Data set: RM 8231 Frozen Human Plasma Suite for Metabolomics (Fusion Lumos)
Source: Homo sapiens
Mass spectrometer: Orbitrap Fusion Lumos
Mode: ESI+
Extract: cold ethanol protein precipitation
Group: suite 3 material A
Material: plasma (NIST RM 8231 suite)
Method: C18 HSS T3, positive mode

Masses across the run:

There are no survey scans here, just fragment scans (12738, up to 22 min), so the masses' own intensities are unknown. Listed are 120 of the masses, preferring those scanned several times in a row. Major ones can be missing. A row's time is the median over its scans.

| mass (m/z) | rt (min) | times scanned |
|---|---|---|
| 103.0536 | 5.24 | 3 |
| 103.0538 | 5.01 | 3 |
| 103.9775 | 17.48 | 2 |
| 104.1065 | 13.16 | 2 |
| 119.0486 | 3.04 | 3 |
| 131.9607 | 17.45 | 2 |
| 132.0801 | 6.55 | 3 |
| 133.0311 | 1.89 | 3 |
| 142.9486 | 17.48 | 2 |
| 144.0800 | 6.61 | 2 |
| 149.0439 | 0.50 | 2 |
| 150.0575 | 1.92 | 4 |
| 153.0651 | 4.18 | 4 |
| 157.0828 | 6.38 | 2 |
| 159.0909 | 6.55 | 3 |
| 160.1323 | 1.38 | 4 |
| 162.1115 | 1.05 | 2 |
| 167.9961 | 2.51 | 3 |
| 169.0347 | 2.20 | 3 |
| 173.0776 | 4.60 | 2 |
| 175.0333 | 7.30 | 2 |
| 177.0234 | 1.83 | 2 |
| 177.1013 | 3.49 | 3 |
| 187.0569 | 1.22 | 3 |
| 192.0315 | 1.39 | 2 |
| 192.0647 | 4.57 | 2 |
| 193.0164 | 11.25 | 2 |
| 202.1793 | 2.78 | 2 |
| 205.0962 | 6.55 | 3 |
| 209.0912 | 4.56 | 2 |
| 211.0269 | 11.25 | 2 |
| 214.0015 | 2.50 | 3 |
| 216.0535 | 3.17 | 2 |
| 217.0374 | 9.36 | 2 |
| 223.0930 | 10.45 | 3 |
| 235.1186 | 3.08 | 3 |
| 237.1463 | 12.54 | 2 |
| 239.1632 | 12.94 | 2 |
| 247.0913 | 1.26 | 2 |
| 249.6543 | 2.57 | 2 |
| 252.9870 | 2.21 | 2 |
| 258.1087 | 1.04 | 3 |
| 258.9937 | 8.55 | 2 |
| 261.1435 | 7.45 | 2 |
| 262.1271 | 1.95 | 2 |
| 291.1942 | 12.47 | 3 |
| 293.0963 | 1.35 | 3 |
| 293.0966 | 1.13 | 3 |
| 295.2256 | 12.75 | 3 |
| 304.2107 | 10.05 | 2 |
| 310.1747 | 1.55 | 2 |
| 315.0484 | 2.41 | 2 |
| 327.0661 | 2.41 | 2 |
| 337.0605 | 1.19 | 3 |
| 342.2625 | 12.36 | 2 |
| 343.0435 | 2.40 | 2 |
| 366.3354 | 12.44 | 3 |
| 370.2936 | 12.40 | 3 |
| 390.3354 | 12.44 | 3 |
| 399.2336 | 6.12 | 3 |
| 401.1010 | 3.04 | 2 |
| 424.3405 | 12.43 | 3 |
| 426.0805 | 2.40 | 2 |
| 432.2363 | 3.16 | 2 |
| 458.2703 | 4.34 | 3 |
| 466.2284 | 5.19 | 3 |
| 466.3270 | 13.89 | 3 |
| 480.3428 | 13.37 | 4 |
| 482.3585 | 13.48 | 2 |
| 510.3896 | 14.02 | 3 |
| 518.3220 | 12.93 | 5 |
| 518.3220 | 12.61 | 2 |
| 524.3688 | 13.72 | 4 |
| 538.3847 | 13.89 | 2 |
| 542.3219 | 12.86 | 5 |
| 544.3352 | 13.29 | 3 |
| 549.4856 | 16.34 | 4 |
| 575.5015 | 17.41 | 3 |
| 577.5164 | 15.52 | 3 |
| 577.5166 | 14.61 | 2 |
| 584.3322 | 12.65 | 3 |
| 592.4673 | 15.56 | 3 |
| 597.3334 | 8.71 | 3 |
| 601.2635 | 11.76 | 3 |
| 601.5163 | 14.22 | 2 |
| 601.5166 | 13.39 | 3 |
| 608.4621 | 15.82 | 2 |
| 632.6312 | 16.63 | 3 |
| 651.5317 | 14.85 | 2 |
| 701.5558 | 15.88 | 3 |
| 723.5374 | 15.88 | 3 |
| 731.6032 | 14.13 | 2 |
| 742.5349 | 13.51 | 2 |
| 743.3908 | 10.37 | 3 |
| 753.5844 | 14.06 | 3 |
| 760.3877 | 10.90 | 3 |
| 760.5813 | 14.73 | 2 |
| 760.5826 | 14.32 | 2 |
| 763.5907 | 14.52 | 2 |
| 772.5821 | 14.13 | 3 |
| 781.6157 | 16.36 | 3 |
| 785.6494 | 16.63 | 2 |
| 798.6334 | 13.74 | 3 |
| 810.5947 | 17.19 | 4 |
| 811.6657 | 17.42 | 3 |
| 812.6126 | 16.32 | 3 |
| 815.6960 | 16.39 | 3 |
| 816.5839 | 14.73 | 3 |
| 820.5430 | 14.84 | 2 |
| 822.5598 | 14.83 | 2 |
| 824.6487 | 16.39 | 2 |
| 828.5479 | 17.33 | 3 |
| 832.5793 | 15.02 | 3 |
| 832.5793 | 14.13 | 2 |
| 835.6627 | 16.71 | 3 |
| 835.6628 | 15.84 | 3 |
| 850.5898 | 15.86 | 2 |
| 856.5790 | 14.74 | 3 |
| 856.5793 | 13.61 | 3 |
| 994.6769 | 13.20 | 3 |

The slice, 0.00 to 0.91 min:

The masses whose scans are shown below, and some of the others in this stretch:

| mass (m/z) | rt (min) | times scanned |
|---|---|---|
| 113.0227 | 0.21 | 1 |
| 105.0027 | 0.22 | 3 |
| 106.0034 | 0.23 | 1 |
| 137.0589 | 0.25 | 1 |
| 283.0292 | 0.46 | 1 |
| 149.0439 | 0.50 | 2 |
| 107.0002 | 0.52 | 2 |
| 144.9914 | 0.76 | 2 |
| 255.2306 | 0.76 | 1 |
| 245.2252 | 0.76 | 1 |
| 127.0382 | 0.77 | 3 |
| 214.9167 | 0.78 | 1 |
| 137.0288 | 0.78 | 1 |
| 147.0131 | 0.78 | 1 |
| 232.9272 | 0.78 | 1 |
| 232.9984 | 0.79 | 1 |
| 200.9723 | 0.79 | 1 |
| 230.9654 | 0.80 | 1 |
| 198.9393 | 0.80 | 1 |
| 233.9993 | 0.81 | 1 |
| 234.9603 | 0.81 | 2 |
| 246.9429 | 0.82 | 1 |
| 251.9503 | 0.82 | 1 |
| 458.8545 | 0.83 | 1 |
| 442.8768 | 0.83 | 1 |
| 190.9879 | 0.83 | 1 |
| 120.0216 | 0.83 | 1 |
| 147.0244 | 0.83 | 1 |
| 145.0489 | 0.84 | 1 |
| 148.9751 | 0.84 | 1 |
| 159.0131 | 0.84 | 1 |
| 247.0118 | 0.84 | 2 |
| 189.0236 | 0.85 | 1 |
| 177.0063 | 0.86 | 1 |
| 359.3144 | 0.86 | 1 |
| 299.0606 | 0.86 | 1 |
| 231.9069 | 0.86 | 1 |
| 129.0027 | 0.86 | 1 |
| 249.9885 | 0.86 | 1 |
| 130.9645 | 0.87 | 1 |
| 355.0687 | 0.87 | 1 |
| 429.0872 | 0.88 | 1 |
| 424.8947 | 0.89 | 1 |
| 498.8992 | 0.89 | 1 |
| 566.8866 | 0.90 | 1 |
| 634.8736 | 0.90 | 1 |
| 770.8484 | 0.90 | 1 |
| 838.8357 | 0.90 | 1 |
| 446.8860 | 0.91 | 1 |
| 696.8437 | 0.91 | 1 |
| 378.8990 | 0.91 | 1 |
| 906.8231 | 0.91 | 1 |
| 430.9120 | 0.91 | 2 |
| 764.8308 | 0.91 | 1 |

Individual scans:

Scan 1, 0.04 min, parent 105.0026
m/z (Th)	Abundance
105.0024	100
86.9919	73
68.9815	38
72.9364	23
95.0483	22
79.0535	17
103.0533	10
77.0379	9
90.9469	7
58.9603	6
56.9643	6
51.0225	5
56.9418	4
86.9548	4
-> Precursor loses H2O to 86.9919, 2 H2O to 68.9815.

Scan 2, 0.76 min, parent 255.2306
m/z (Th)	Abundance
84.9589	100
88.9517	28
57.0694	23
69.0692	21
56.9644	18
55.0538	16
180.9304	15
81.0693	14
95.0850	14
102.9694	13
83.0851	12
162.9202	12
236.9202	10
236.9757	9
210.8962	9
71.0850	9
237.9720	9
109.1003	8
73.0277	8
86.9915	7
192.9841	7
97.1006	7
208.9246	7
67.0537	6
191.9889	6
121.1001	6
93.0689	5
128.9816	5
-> Composition C16H31O2+; not identified further. Some main peaks are unassigned, so the spectrum may be mixed.

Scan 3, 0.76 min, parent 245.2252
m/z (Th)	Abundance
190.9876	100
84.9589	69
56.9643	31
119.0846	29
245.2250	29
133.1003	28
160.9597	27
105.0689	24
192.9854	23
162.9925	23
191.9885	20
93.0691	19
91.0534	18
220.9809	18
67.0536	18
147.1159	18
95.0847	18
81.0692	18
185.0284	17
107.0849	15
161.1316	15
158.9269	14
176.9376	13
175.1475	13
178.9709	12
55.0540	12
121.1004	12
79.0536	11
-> Best ion formula, uncertain: C18H29+. Some main peaks are unassigned, so the spectrum may be mixed.

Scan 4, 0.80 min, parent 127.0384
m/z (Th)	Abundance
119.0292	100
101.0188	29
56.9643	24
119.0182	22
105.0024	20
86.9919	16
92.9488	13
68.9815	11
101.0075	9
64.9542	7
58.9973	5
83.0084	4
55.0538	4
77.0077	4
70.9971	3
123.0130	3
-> Composition C6H7O3+; not identified further. This scan alone may not settle the call. Some main peaks are unassigned, so the spectrum may be mixed.

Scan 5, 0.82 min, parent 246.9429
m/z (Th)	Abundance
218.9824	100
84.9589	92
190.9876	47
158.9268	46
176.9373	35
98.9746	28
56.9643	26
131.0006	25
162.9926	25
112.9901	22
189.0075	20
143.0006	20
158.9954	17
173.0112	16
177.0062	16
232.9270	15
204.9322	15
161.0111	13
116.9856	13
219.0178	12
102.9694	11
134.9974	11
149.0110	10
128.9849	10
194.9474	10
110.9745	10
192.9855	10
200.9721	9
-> Precursor loses C2H2O to 204.9322.

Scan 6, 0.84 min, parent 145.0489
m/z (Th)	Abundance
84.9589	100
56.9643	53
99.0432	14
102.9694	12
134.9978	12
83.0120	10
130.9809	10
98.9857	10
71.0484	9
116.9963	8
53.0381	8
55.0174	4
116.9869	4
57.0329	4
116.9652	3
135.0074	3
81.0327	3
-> Best ion formula, uncertain: C6H9O4+. Some main peaks are unassigned, so the spectrum may be mixed.

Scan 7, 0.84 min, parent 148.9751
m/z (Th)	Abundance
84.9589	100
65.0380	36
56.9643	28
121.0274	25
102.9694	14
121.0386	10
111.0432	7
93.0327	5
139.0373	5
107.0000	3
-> Precursor loses CH2O2 to 102.9694, CH2O2 + H2O to 84.9589.

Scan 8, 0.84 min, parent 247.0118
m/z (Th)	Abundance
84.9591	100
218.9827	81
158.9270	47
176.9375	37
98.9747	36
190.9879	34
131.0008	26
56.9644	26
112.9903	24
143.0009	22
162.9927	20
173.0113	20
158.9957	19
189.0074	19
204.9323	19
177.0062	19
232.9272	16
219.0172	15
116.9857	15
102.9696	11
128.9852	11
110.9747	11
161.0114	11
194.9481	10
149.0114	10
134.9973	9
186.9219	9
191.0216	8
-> Probably not a sample metabolite as such: calcium adduct ion, CaC8H10NO4Na+. Estimated probability 0.62.

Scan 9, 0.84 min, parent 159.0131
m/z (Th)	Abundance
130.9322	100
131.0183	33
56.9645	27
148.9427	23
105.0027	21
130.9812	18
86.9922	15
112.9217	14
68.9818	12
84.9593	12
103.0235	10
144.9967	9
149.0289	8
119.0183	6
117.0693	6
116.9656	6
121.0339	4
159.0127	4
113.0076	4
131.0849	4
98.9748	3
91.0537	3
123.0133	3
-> Precursor loses CO to 131.0183, C2H4 to 130.9812.

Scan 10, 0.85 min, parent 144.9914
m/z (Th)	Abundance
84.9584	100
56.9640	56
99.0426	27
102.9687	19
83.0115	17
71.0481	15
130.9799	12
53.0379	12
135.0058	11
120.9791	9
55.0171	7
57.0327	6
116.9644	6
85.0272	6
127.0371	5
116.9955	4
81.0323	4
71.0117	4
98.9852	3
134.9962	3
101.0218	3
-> Unassigned.

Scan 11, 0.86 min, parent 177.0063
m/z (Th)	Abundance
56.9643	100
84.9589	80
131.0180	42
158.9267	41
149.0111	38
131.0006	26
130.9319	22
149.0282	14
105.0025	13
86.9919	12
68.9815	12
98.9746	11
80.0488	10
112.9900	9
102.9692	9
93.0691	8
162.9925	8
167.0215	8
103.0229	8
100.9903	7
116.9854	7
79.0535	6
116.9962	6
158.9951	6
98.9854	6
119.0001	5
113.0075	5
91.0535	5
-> Reads as metal adduct ion. Estimated probability 0.64.

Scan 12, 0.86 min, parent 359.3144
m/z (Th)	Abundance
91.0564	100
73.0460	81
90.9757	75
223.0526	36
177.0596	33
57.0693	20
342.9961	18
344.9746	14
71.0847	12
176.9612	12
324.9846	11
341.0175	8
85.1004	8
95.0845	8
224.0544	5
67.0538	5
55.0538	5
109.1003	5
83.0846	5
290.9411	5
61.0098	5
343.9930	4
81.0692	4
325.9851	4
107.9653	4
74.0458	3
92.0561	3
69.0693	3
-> Composition C21H43O4+; not identified further. Some main peaks are unassigned, so the spectrum may be mixed.

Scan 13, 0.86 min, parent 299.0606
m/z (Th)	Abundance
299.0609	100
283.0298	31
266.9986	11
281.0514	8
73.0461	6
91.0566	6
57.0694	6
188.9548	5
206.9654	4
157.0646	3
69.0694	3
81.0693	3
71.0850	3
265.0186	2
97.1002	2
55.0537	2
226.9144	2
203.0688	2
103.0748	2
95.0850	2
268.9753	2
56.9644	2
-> Small ions: 97.1002 C7H13+, 95.0850 C7H11+, 81.0693 C6H9+, 71.0850 C5H11+, 69.0694 C5H9+, 57.0694 C4H9+, 55.0537 C4H7+.

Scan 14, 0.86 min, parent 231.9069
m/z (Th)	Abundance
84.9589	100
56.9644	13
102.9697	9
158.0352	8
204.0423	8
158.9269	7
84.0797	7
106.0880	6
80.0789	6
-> Ion C3HCl3N3O3+, likely [M+H]+ of C3Cl3N3O3; structure open. Some main peaks are unassigned, so the spectrum may be mixed.

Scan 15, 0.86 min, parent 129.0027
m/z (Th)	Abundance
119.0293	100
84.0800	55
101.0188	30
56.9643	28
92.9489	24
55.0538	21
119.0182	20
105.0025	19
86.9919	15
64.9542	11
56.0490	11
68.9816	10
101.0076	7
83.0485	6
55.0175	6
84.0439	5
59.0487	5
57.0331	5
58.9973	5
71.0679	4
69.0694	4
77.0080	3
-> Precursor loses C2H2O to 86.9919.

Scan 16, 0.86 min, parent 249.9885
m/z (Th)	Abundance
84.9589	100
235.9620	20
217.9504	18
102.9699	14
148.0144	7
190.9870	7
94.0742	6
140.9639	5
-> Reads as inorganic or metal-containing ion. Estimated probability 0.65.

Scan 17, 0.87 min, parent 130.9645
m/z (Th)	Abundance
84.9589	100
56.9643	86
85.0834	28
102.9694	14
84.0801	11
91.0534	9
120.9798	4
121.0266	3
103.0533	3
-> Reads as inorganic or metal-containing ion. Estimated probability 0.80.

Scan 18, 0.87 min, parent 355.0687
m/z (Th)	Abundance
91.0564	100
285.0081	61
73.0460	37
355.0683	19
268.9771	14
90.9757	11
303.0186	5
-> Reads as siloxane background ion. Estimated probability 0.95.

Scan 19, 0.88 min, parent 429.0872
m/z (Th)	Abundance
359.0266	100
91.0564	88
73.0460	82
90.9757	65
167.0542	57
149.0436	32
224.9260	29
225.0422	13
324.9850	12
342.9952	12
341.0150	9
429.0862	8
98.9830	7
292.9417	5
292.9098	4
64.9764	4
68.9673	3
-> Reads as siloxane background ion. Estimated probability 0.95.

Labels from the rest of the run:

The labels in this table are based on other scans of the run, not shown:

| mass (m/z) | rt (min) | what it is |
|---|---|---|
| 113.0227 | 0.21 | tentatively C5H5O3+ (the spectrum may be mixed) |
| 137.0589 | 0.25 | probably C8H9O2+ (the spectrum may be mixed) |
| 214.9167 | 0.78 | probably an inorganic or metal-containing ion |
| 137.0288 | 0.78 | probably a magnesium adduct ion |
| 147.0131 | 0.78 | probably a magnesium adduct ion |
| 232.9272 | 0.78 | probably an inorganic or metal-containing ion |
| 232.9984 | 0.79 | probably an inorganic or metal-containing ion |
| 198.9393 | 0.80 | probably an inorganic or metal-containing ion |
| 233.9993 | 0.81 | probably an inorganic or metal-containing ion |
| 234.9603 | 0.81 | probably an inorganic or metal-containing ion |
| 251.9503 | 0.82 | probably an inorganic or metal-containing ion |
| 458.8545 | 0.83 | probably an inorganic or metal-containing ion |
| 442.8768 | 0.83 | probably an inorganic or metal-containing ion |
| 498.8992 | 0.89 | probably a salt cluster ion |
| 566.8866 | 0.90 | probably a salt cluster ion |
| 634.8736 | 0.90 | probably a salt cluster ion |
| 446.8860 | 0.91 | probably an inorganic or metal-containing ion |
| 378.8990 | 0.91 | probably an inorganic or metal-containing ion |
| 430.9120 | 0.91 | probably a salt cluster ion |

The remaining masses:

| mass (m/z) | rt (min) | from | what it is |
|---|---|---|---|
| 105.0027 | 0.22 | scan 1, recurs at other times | unlabelled (perhaps background, or a peak's tail) |
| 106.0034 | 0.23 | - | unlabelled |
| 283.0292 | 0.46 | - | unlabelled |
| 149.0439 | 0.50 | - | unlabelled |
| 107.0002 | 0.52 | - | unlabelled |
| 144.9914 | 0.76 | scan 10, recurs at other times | unlabelled (perhaps background, or a peak's tail) |
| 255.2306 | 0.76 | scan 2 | probably C16H31O2+ (the spectrum may be mixed) |
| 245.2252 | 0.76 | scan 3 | tentatively C18H29+ (the spectrum may be mixed) |
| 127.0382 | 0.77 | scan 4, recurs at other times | probably C6H7O3+ (the spectrum may be mixed) (perhaps background, or a peak's tail) |
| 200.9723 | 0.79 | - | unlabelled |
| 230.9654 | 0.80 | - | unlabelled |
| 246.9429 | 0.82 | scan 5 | unlabelled |
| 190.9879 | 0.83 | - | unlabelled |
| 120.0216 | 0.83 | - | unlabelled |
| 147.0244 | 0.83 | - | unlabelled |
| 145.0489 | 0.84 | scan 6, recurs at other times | tentatively C6H9O4+ (the spectrum may be mixed) (perhaps background, or a peak's tail) |
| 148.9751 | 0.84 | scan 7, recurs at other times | unlabelled (perhaps background, or a peak's tail) |
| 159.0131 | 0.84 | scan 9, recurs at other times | unlabelled (perhaps background, or a peak's tail) |
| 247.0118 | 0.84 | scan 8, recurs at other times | probably a calcium adduct ion (perhaps background, or a peak's tail) |
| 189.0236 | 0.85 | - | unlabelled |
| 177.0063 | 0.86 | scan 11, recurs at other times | probably a metal adduct ion (perhaps background, or a peak's tail) |
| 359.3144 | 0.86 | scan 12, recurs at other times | probably C21H43O4+ (the spectrum may be mixed) (perhaps background, or a peak's tail) |
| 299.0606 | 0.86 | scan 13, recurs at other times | unlabelled (perhaps background, or a peak's tail) |
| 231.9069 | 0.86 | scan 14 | probably C3Cl3N3O3 [M+H]+ (the spectrum may be mixed) |
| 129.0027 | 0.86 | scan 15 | unlabelled |
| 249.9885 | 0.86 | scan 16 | probably an inorganic or metal-containing ion |
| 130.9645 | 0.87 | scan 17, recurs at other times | probably an inorganic or metal-containing ion (perhaps background, or a peak's tail) |
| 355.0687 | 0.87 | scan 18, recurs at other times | probably a siloxane background ion (perhaps background, or a peak's tail) |
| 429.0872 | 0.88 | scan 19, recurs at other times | probably a siloxane background ion (perhaps background, or a peak's tail) |
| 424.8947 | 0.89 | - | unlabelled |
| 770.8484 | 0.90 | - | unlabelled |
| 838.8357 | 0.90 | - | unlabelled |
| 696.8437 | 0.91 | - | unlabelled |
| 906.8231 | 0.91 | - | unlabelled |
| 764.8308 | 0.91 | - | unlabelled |